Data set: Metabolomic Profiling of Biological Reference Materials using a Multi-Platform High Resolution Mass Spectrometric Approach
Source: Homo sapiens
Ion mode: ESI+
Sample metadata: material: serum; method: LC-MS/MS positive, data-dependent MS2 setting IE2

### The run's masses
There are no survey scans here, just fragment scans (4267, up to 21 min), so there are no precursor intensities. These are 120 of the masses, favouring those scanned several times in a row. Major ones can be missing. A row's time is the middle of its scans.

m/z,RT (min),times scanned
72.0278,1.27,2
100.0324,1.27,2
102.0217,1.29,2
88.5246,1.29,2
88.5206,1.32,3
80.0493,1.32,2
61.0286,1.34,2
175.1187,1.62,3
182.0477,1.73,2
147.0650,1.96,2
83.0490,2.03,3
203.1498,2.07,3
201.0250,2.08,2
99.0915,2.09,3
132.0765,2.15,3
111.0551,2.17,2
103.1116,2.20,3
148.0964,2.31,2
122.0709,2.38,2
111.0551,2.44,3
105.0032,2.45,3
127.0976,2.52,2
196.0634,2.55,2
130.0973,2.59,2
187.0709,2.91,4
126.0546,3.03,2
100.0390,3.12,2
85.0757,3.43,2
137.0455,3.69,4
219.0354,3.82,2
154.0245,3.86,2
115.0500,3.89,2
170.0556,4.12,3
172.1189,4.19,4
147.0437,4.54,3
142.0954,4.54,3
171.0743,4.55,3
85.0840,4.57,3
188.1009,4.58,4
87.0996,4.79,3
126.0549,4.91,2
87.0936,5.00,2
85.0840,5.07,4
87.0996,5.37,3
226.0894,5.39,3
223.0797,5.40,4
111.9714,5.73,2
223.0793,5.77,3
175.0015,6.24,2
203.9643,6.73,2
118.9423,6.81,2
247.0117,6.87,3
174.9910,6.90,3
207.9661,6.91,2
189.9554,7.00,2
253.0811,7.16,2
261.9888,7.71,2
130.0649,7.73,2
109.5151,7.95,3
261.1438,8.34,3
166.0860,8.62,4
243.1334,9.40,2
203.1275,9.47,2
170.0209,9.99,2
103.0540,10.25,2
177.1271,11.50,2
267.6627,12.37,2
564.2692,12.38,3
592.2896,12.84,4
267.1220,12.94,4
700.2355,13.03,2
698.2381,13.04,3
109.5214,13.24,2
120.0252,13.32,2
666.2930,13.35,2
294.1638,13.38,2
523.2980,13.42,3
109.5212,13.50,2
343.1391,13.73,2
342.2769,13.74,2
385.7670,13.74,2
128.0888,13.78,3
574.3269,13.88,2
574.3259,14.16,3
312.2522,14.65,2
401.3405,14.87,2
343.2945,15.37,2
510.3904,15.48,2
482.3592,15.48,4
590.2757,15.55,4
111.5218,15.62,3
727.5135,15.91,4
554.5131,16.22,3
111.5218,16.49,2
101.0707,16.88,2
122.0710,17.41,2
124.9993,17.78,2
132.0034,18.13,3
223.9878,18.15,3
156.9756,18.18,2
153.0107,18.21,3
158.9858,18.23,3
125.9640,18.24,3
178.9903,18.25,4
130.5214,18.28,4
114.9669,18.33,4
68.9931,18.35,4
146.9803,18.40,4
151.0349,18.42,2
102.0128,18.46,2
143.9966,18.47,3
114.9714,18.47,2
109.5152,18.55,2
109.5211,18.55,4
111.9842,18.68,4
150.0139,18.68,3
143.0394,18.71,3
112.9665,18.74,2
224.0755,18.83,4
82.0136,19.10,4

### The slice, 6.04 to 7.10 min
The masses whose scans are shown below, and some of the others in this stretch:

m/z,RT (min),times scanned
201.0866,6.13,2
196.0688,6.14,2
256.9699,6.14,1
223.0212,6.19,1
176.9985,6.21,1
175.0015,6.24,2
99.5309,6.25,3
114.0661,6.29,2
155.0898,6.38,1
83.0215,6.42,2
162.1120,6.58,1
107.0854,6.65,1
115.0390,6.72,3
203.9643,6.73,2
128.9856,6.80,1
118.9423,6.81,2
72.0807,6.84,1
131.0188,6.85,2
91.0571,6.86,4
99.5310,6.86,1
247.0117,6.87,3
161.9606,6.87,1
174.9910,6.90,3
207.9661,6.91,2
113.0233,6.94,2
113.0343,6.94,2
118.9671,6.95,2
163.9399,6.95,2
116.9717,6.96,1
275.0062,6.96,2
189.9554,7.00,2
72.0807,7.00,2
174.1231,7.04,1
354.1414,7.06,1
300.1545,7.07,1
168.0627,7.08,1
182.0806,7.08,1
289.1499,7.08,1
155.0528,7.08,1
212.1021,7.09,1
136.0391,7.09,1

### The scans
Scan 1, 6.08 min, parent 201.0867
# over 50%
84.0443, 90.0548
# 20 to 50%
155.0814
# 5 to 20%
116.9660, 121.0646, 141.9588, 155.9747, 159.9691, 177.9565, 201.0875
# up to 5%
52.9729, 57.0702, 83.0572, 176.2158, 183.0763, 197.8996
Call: Composition C8H13N2O4+; not identified further. Estimated probability 1.00.
Peaks: 84.0443: C4H6NO+; 90.0548: C3H8NO2+; 155.0814: C7H11N2O2+ (CH2O2 lost); 183.0763: C8H11N2O3+ (H2O lost); 201.0875: C8H13N2O4+ (precursor)

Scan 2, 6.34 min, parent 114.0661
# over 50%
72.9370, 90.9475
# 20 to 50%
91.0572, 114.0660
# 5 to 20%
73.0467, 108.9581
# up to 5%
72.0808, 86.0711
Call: Best ion formula, uncertain: C4H8N3O+. This spectrum alone may not be enough to confirm it. Some main peaks are unassigned, so the spectrum may be mixed.

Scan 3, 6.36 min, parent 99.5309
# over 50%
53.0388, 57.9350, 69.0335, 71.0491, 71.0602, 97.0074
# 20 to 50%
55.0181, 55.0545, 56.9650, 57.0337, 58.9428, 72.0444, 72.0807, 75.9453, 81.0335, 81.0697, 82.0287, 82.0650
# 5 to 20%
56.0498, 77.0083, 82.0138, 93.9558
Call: No confident match or formula.

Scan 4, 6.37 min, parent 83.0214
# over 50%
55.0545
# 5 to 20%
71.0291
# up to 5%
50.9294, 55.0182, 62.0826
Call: Best ion formula, uncertain: CH4N2NaO+.

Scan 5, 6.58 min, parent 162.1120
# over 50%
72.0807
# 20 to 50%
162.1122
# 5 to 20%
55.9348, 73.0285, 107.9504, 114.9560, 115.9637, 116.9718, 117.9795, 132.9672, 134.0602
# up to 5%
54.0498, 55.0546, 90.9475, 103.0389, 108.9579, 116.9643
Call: Composition C7H16NO3+; not identified further. Estimated probability 1.00.
Peaks: 55.0546: C4H7+; 72.0807: C4H10N+ (C3H6O3 lost); 73.0285: C3H5O2+ (C4H11NO lost); 103.0389: C4H7O3+ (C3H9N lost); 162.1122: C7H16NO3+ (precursor)

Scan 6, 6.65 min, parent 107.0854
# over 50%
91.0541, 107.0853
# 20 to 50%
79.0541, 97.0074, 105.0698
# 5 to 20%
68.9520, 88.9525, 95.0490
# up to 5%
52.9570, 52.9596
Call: Composition C8H11+; not identified further. Estimated probability 1.00.
Peaks: 79.0541: C6H7+ (C2H4 lost); 91.0541: C7H7+ (CH4 lost); 107.0853: C8H11+ (precursor)
Candidates for C8H12O [M+H-H2O]+, with the chance of each: 2,5-dimethylcyclohexa-2,4-dien-1-ol, CC1=CC=C(C)C(O)C1 0.07; 1,5-dimethylcyclohexa-2,4-dien-1-ol, CC1=CC=CC(C)(O)C1 0.06; 1,4-dimethylcyclohexa-2,4-dien-1-ol, CC1=CCC(C)(O)C=C1 0.05; other 0.82

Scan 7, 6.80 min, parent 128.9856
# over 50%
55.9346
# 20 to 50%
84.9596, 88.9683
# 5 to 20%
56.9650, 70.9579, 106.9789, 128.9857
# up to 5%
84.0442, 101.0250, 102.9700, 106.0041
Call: Reads as inorganic or metal-containing ion. Estimated probability 0.80.

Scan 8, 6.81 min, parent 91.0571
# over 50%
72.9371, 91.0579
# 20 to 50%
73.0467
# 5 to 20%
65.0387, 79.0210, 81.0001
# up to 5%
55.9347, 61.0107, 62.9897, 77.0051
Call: Losses from the precursor: H2O to 73.0467.

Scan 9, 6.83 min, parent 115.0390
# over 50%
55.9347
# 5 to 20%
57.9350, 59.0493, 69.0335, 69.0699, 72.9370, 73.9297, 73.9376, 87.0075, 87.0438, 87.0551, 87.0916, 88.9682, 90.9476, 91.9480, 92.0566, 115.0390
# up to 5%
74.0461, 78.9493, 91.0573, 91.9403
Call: C5H7O3+; most likely C5H6O3 as [M+H]+. No structure assigned. Some main peaks are unassigned, so the spectrum may be mixed.

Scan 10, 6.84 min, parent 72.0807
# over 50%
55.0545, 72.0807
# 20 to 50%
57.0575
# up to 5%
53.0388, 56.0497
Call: C4H10N+; most likely C4H9N as [M+H]+. No structure assigned. Estimated probability 0.92.
Peaks: 55.0545: C4H7+ (NH3 lost); 72.0807: C4H10N+ (precursor)
Candidates, with the chance of each: Pyrrolidine, C1CCNC1 as [M+H]+ 0.38; 1-amino-2-methylpropan-2-ol, CC(C)(O)CN as [M+H-H2O]+ 0.05; other 0.57

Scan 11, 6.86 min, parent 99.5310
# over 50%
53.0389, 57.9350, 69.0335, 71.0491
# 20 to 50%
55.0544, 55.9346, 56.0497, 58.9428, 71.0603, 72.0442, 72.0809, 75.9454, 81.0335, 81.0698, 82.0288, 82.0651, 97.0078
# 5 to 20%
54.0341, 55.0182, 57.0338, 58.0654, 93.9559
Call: Unknown.

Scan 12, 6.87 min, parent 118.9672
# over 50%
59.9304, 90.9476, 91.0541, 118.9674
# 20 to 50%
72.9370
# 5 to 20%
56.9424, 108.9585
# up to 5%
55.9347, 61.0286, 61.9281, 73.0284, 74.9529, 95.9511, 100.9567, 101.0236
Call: Reads as inorganic or metal-containing ion. Estimated probability 0.80.

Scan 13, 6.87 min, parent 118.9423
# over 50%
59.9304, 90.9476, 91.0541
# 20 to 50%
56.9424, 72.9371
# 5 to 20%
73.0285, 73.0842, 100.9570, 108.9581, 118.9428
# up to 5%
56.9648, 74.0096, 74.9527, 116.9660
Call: Reads as inorganic or metal-containing ion. Estimated probability 0.80.

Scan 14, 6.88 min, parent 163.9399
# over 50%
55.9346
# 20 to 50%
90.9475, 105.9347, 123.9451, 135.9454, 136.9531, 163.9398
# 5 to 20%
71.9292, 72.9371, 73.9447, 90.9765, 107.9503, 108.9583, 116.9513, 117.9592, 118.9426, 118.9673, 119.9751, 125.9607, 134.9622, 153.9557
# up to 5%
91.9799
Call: Reads as inorganic or metal-containing ion. Estimated probability 0.80.

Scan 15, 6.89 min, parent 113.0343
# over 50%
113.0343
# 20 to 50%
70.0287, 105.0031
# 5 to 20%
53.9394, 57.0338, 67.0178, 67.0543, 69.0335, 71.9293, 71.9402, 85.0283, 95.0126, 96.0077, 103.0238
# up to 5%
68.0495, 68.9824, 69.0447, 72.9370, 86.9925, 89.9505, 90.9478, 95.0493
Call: [M+H]+ of C4H4N2O2, probably Uracil, O=c1cc[nH]c(=O)[nH]1.

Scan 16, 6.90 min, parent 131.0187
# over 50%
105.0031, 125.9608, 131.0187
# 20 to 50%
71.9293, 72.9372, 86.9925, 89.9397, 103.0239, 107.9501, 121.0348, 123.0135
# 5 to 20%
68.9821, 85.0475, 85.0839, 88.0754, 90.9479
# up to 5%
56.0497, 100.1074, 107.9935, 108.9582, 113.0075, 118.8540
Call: Losses from the precursor: CO to 103.0239.

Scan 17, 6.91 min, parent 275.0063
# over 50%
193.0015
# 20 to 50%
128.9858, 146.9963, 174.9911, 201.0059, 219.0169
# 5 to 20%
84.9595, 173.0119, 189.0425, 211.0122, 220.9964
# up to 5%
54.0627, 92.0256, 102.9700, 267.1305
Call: Reads as metal adduct ion. Estimated probability 0.83.

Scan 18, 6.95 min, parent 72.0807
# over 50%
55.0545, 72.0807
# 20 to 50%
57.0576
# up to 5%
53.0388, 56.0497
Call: C4H10N+; most likely C4H9N as [M+H]+. No structure assigned. Estimated probability 0.92.
Peaks: 55.0545: C4H7+ (NH3 lost); 56.0497: C3H6N+ (CH4 lost); 72.0807: C4H10N+ (precursor)
Candidates, with the chance of each: Pyrrolidine, C1CCNC1 as [M+H]+ 0.38; 1-amino-2-methylpropan-2-ol, CC(C)(O)CN as [M+H-H2O]+ 0.05; other 0.57

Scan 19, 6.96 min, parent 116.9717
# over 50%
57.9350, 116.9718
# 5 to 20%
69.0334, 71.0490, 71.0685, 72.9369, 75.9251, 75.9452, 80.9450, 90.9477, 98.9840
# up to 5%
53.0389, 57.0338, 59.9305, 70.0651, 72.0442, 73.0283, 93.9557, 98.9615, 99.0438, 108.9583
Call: Reads as inorganic or metal-containing ion. Estimated probability 0.80.

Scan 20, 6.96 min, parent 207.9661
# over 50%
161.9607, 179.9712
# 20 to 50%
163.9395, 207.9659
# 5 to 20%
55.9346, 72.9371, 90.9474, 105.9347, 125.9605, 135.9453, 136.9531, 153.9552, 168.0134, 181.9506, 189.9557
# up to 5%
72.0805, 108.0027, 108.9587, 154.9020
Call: Reads as inorganic or metal-containing ion. Estimated probability 0.80.

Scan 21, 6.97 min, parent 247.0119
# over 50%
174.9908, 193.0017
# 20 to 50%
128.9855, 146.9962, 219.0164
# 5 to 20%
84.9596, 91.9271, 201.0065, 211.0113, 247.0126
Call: Reads as metal adduct ion. Estimated probability 0.85.

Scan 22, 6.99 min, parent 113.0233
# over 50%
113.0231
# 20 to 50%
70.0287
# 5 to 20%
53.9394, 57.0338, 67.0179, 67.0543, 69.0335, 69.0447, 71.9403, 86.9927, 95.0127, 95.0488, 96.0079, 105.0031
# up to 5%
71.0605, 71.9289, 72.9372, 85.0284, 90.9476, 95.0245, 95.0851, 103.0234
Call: C5H5O3+; most likely C5H4O3 as [M+H]+. No structure assigned.

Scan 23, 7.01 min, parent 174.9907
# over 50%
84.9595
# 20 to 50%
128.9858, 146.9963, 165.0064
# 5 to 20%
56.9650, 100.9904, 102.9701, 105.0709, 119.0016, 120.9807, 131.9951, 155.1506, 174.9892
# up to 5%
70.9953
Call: Probably not a sample metabolite as such: calcium adduct ion, CaC4H7O5+. Estimated probability 0.92.

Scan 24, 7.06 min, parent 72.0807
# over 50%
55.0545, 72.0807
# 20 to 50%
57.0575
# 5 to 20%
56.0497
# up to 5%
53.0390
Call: Composition C4H10N+; not identified further. Estimated probability 1.00.
Peaks: 55.0545: C4H7+ (NH3 lost); 56.0497: C3H6N+ (CH4 lost); 72.0807: C4H10N+ (precursor)

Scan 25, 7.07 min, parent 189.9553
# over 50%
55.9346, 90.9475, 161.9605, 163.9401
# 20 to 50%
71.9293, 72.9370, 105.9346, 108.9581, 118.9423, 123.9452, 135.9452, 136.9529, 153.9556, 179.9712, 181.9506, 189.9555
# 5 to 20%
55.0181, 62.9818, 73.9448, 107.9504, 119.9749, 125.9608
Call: Reads as inorganic or metal-containing ion. Estimated probability 0.80.

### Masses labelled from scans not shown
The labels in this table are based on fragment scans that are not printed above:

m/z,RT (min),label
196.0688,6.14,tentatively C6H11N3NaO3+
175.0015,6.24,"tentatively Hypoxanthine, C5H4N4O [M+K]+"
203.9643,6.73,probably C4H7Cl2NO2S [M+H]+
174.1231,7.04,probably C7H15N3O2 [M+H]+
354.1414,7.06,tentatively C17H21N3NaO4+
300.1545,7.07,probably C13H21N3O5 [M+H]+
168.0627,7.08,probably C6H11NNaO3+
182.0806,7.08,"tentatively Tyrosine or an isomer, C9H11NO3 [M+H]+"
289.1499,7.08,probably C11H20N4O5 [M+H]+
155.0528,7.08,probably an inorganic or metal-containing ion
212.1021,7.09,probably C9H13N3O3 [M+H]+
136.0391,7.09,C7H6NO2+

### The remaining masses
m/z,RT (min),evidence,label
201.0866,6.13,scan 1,C8H13N2O4+
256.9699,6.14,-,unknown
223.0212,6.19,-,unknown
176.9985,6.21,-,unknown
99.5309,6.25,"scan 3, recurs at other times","unknown (perhaps background, or a peak's tail)"
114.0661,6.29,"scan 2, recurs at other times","tentatively C4H8N3O+ (the spectrum may be mixed) (perhaps background, or a peak's tail)"
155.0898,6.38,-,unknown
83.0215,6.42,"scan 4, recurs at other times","tentatively CH4N2NaO+ (perhaps background, or a peak's tail)"
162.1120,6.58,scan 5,C7H16NO3+
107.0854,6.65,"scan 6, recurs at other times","C8H11+ (perhaps background, or a peak's tail)"
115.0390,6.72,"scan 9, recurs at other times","probably C5H6O3 [M+H]+ (the spectrum may be mixed) (perhaps background, or a peak's tail)"
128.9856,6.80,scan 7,probably an inorganic or metal-containing ion
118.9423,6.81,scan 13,probably an inorganic or metal-containing ion
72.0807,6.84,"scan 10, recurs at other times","probably C4H9N [M+H]+ (perhaps background, or a peak's tail)"
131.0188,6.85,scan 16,unknown
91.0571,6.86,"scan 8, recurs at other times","unknown (perhaps background, or a peak's tail)"
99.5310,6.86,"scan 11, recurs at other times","unknown (perhaps background, or a peak's tail)"
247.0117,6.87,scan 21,probably a metal adduct ion
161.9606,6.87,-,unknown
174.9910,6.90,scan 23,probably a calcium adduct ion
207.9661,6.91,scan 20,probably an inorganic or metal-containing ion
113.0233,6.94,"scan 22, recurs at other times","probably C5H4O3 [M+H]+ (perhaps background, or a peak's tail)"
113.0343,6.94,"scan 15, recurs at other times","likely Uracil, C4H4N2O2 [M+H]+ (perhaps background, or a peak's tail)"
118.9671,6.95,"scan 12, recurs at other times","probably an inorganic or metal-containing ion (perhaps background, or a peak's tail)"
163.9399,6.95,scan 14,probably an inorganic or metal-containing ion
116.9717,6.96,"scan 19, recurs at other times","probably an inorganic or metal-containing ion (perhaps background, or a peak's tail)"
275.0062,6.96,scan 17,probably a metal adduct ion
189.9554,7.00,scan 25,probably an inorganic or metal-containing ion
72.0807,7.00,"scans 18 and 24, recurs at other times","probably C4H9N [M+H]+ (perhaps background, or a peak's tail)"